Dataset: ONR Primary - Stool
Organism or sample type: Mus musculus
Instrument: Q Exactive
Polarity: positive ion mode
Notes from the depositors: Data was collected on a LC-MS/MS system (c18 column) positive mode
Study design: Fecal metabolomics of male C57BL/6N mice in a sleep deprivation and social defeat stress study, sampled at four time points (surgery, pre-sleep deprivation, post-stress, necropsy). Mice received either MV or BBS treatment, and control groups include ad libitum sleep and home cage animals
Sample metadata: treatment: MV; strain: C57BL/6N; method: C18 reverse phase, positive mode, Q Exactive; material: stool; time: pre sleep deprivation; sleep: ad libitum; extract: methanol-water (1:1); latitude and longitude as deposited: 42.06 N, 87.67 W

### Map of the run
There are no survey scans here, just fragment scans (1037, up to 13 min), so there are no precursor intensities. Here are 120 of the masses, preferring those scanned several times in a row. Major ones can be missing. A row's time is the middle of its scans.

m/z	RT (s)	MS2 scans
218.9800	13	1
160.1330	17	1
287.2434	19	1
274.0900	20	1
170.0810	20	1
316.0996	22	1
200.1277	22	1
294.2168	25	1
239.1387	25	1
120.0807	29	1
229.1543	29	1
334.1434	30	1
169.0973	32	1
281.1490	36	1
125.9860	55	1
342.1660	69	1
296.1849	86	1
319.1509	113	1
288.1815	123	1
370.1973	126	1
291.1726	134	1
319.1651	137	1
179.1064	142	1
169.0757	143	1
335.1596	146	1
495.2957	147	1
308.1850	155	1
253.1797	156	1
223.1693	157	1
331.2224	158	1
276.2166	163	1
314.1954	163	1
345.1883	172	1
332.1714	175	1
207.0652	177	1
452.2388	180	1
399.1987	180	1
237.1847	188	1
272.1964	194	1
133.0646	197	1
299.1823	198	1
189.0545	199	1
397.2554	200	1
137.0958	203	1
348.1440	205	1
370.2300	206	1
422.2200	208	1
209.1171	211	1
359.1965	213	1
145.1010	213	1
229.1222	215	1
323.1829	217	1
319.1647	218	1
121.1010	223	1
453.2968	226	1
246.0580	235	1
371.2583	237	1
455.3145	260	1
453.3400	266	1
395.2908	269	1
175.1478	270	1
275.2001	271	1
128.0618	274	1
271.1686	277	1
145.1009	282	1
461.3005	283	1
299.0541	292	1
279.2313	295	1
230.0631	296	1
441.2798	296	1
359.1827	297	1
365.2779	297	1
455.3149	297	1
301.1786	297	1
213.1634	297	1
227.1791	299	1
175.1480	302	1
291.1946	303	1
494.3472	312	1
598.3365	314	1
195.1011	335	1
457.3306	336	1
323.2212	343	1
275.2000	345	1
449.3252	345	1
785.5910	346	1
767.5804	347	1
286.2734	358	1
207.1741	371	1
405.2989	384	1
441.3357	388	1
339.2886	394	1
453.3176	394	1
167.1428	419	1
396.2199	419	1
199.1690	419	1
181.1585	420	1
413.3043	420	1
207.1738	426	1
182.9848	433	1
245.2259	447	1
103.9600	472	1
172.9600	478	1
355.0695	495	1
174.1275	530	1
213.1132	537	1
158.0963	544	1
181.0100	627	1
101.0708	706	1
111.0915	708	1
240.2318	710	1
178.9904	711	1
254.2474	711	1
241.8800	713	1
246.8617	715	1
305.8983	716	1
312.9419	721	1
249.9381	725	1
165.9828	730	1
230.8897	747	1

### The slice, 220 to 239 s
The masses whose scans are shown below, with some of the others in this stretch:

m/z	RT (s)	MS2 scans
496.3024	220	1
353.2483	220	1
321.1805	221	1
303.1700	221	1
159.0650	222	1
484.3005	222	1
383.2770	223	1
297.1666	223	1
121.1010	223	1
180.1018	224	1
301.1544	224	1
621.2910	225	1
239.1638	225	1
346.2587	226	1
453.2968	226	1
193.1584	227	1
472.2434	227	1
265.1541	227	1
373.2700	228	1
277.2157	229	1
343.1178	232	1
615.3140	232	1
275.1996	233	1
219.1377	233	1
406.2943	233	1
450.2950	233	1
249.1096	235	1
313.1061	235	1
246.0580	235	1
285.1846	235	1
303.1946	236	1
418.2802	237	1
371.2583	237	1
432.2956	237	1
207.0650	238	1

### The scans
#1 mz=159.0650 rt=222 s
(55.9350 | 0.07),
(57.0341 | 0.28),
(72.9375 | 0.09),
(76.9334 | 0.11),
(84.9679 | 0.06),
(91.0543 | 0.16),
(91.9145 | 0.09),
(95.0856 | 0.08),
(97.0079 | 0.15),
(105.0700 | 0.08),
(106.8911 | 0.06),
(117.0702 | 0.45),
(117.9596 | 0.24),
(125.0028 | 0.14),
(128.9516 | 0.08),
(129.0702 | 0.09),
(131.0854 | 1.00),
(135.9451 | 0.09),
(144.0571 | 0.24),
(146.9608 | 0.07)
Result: Best ion formula, uncertain: C7H11O4+. A better scan would help confirm this.

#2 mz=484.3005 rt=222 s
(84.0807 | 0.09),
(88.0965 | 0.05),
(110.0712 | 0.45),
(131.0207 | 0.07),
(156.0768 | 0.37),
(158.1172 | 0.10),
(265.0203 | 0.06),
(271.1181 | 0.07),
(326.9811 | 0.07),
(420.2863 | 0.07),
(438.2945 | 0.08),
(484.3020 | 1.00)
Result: Likely formula C24H41N3O7 ([M+H]+, ion C24H42N3O7+). Estimated probability 0.78.
Peaks: m/z 484.3020 precursor; m/z 438.2945 C23H40N3O5+ loss of CH2O2; m/z 420.2863 C23H38N3O4+ loss of CH2O2 + H2O; m/z 271.1181 C13H19O6+; m/z 158.1172 C8H16NO2+; m/z 156.0768 C6H10N3O2+; m/z 110.0712 C5H8N3+; m/z 84.0807 C5H10N+
Candidates for C24H41N3O7 [M+H]+, with the chance of each: CC(CCCCCCCCCC(=O)NC(Cc1cnc[nH]1)C(=O)O)OC1OC(C)C(O)CC1O (in silico) 0.11; none of these 0.89

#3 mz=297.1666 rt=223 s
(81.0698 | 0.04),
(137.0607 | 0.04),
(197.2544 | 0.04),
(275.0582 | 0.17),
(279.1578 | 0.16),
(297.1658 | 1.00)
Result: Best ion formula, uncertain: C14H26NaO5+. A better scan would help confirm this.

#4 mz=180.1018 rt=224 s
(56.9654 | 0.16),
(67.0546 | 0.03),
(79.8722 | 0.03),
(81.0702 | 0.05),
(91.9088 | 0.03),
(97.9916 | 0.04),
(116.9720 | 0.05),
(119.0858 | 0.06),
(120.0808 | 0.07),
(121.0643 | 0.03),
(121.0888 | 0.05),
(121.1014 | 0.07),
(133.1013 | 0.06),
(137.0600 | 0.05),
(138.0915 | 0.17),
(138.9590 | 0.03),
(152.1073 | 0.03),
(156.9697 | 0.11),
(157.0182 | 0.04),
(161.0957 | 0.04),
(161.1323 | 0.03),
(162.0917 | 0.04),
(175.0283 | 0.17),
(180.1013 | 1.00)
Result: Composition C10H14NO2+; not identified further.

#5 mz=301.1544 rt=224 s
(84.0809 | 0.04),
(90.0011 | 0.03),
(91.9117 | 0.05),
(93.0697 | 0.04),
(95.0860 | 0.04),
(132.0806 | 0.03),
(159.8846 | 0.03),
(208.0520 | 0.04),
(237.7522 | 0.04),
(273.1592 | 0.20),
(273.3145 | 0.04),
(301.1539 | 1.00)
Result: Best ion formula, uncertain: C17H21N2O3+. Estimated probability 0.71.
Peaks: m/z 301.1539 precursor; m/z 273.1592 C16H21N2O2+ loss of CO; m/z 208.0520 C14H8O2+•; m/z 132.0806 C9H10N+; m/z 95.0860 C7H11+; m/z 93.0697 C7H9+; m/z 84.0809 C5H10N+
Candidates for C17H20N2O3 [M+H]+, with the chance of each: CCC1(c2ccc(NC(=O)C3CC3)cc2)CCC(=O)NC1=O 0.14; CC1Oc2ccc(NC(=O)C3CC4CCC3C4)cc2NC1=O 0.06; none of these 0.80

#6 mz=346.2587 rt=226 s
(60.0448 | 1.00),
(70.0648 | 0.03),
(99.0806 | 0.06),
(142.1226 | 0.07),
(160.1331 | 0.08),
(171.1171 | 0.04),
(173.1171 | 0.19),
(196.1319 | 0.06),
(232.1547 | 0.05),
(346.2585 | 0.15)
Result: Best ion formula, uncertain: C18H36NO5+. A better scan would help confirm this. Estimated probability 0.74.
Peaks: m/z 346.2585 precursor; m/z 232.1547 C11H22NO4+; m/z 173.1171 C9H17O3+; m/z 171.1171 C13H15+; m/z 160.1331 C8H18NO2+; m/z 142.1226 C8H16NO+; m/z 99.0806 C6H11O+; m/z 60.0448 C2H6NO+

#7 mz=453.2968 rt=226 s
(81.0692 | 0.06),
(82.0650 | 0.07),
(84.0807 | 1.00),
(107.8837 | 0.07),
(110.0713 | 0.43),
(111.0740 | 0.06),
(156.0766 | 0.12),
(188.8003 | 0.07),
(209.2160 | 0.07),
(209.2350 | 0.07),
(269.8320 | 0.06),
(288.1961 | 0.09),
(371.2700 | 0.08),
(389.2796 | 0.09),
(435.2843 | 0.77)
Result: By mass alone: 156.0766 C6H10N3O2+, 110.0713 C5H8N3+, 84.0807 C5H10N+, 82.0650 C5H8N+, 81.0692 C6H9+.

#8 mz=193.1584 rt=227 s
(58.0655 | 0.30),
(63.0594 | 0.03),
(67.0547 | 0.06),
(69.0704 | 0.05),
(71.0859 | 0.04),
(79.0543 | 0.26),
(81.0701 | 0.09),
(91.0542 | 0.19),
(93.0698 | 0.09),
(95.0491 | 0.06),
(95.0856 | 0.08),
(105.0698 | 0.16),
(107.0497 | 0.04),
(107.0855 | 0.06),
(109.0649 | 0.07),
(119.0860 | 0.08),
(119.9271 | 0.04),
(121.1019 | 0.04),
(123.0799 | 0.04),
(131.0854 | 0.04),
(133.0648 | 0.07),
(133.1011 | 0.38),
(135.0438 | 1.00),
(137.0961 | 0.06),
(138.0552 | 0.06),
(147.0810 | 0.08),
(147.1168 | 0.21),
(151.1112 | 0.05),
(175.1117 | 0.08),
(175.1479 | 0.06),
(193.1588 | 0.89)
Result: Composition C13H21O+; not identified further.

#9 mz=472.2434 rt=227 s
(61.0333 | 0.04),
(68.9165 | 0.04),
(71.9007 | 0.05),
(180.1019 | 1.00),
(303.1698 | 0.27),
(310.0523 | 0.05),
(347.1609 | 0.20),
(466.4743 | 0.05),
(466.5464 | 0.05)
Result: Best ion formula, uncertain: C25H34N3O6+. Another ion of the same compound would help confirm this. Estimated probability 0.85.
Peaks: m/z 347.1609 C18H23N2O5+; m/z 303.1698 C17H23N2O3+; m/z 180.1019 C10H14NO2+

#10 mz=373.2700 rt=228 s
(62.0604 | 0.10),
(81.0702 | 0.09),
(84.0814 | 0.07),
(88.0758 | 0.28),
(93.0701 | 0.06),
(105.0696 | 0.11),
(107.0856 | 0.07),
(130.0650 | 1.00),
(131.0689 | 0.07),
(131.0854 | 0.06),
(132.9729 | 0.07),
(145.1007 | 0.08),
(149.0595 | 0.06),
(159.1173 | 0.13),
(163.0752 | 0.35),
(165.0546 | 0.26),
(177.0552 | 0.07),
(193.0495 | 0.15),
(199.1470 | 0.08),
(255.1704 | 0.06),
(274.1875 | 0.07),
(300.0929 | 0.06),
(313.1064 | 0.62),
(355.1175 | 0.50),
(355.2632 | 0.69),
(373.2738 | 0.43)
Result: By mass alone: 159.1173 C12H15+, 145.1007 C11H13+, 131.0854 C10H11+, 130.0650 C9H8N+, 107.0856 C8H11+, 105.0696 C8H9+, 93.0701 C7H9+, 88.0758 C4H10NO+, 84.0814 C5H10N+, 81.0702 C6H9+, 62.0604 C2H8NO+.

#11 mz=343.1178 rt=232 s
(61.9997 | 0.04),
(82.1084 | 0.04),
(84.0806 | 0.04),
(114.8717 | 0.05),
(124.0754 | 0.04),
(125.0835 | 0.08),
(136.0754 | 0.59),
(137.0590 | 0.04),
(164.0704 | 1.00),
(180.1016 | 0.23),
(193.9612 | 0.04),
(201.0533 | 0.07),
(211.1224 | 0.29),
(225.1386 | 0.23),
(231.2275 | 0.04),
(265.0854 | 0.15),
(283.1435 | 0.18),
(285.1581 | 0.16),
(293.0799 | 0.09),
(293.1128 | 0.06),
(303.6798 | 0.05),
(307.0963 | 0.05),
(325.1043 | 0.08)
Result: By mass alone: 136.0754 C8H10NO+. Candidate ion formulas, none certain: C17H21ClN2NaO2+, score 0.19; C20H15N4O2+, score 0.09.

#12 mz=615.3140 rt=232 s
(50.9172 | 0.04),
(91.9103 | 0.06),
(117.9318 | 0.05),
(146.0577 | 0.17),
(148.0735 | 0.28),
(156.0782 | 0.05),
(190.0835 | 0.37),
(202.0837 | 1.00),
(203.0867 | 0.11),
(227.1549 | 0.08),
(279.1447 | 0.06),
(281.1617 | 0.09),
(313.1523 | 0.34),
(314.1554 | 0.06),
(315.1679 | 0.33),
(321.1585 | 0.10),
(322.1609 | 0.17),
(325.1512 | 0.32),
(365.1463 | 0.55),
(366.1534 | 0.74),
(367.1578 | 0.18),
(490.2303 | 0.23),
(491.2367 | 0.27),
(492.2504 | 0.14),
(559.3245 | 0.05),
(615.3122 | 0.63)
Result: Tentatively Urobilinogen, CCC1=C(C)C(Cc2[nH]c(Cc3[nH]c(CC4NC(=O)C(C)=C4CC)c(C)c3CCC(=O)O)c(CCC(=O)O)c2C)NC1=O (C33H44N4O6, [M+Na]+). Estimated probability 0.62. Likely class: Tetrapyrroles and derivatives.
Peaks: m/z 615.3122 precursor; m/z 559.3245 C31H44N4NaO4+ loss of C2O2; m/z 491.2367 C26H34N3NaO5+•; m/z 490.2303 C26H33N3NaO5+; m/z 321.1585 C20H21N2O2+; m/z 315.1679 C16H24N2NaO3+; m/z 313.1523 C16H22N2NaO3+; m/z 279.1447 C13H19N4O3+; m/z 227.1549 C15H19N2+; m/z 202.0837 C10H13NNaO2+; m/z 190.0835 C9H13NNaO2+; m/z 156.0782 C9H11NNa+; m/z 148.0735 C7H11NNaO+; m/z 146.0577 C7H9NNaO+
Candidates for C33H44N4O6 [M+Na]+, with the chance of each: Urobilinogen, CCC1=C(C)C(Cc2[nH]c(Cc3[nH]c(CC4NC(=O)C(C)=C4CC)c(C)c3CCC(=O)O)c(CCC(=O)O)c2C)NC1=O 0.62; CCC1=C(C)C(Cc2[nH]c(Cc3[nH]c(CC4NC(=O)C(CC)=C4C)c(C)c3CCC(=O)O)c(CCC(=O)O)c2C)NC1=O 0.04; none of these 0.34

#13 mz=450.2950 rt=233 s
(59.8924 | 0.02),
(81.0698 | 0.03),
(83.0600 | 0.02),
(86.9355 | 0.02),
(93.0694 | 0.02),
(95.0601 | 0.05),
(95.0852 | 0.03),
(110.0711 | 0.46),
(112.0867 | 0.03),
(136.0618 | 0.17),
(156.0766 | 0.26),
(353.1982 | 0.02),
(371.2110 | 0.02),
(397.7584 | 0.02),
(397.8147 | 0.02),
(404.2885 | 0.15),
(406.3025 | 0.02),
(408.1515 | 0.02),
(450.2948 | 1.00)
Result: Likely formula C24H39N3O5 ([M+H]+, ion C24H40N3O5+). Estimated probability 0.74.
Peaks: m/z 450.2948 precursor; m/z 156.0766 C6H10N3O2+; m/z 112.0867 C5H10N3+; m/z 110.0711 C5H8N3+; m/z 95.0852 C7H11+; m/z 95.0601 C5H7N2+; m/z 93.0694 C7H9+; m/z 83.0600 C4H7N2+; m/z 81.0698 C6H9+

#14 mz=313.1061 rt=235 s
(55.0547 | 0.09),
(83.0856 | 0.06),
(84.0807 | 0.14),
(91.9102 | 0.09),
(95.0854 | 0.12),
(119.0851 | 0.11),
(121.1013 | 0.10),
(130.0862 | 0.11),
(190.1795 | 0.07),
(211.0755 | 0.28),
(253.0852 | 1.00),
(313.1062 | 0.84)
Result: Precursor loses C2H4O2 to 253.0852. By mass alone: 130.0862 C6H12NO2+, 121.1013 C9H13+, 119.0851 C9H11+, 95.0854 C7H11+, 84.0807 C5H10N+, 83.0856 C6H11+, 55.0547 C4H7+.

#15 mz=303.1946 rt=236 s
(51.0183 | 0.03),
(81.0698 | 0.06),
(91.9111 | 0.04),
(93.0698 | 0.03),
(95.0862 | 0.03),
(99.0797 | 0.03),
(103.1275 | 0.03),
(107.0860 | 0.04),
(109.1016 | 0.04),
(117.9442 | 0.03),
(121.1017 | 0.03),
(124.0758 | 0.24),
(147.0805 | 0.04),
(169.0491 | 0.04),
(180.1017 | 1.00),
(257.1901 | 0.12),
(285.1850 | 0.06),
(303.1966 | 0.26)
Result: Composition C19H27O3+; not identified further. A better scan would help confirm this. Much of the strong signal is not assigned to this ion.

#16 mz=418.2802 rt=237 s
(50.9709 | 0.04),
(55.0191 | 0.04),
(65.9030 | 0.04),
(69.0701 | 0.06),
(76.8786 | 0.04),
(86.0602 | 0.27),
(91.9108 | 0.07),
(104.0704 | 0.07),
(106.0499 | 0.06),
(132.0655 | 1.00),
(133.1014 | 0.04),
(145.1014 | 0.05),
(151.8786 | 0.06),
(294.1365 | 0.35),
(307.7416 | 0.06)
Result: By mass alone: 145.1014 C11H13+, 132.0655 C5H10NO3+, 106.0499 C3H8NO3+, 104.0704 C4H10NO2+, 86.0602 C4H8NO+, 69.0701 C5H9+.

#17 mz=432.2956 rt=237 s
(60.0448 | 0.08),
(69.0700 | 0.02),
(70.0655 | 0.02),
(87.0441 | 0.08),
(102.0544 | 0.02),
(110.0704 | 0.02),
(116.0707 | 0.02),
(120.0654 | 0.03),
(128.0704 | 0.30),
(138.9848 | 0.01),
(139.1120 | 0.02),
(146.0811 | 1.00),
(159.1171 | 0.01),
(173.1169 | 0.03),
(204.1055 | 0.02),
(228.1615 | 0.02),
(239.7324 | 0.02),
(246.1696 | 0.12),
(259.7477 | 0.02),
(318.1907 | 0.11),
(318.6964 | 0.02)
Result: Best ion formula, uncertain: C22H42NO7+. A better scan would help confirm this. Estimated probability 0.74.
Peaks: m/z 318.1907 C15H28NO6+; m/z 246.1696 C12H24NO4+; m/z 146.0811 C6H12NO3+; m/z 128.0704 C6H10NO2+; m/z 87.0441 C4H7O2+; m/z 60.0448 C2H6NO+

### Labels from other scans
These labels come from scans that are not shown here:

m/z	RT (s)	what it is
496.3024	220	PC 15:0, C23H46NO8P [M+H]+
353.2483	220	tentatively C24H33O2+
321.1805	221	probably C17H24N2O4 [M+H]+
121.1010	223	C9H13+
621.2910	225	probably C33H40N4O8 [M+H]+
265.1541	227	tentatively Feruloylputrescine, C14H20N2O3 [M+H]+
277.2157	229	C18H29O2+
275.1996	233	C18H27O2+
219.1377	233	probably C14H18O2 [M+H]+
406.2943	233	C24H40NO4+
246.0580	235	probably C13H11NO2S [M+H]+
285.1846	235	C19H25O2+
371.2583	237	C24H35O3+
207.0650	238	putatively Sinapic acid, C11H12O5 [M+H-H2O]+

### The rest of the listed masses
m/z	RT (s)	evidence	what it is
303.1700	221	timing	probably [M+H-H2O]+ of the molecule that gives 321.1805 (C17H24N2O4)
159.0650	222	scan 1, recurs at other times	tentatively C7H11O4+ (perhaps background, or a peak's tail)
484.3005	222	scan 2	probably C24H41N3O7 [M+H]+
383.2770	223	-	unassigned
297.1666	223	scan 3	tentatively C14H26NaO5+
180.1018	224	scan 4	probably C10H14NO2+
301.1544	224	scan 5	tentatively C17H21N2O3+
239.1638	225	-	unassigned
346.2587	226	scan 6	tentatively C18H36NO5+
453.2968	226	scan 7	unassigned
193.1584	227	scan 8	probably C13H21O+
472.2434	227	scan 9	tentatively C25H34N3O6+
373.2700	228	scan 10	unassigned
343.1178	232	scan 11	unassigned
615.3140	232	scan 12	tentatively Urobilinogen, C33H44N4O6 [M+Na]+
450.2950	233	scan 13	probably C24H39N3O5 [M+H]+
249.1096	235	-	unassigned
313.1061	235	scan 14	unassigned
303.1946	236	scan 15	probably C19H27O3+ (the spectrum may be mixed)
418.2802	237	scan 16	unassigned
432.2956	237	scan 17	tentatively C22H42NO7+

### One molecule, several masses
- At 221 s, 2 masses probably come from one molecule, C17H24N2O4: 321.1805 [M+H]+ and 303.1700 [M+H-H2O]+.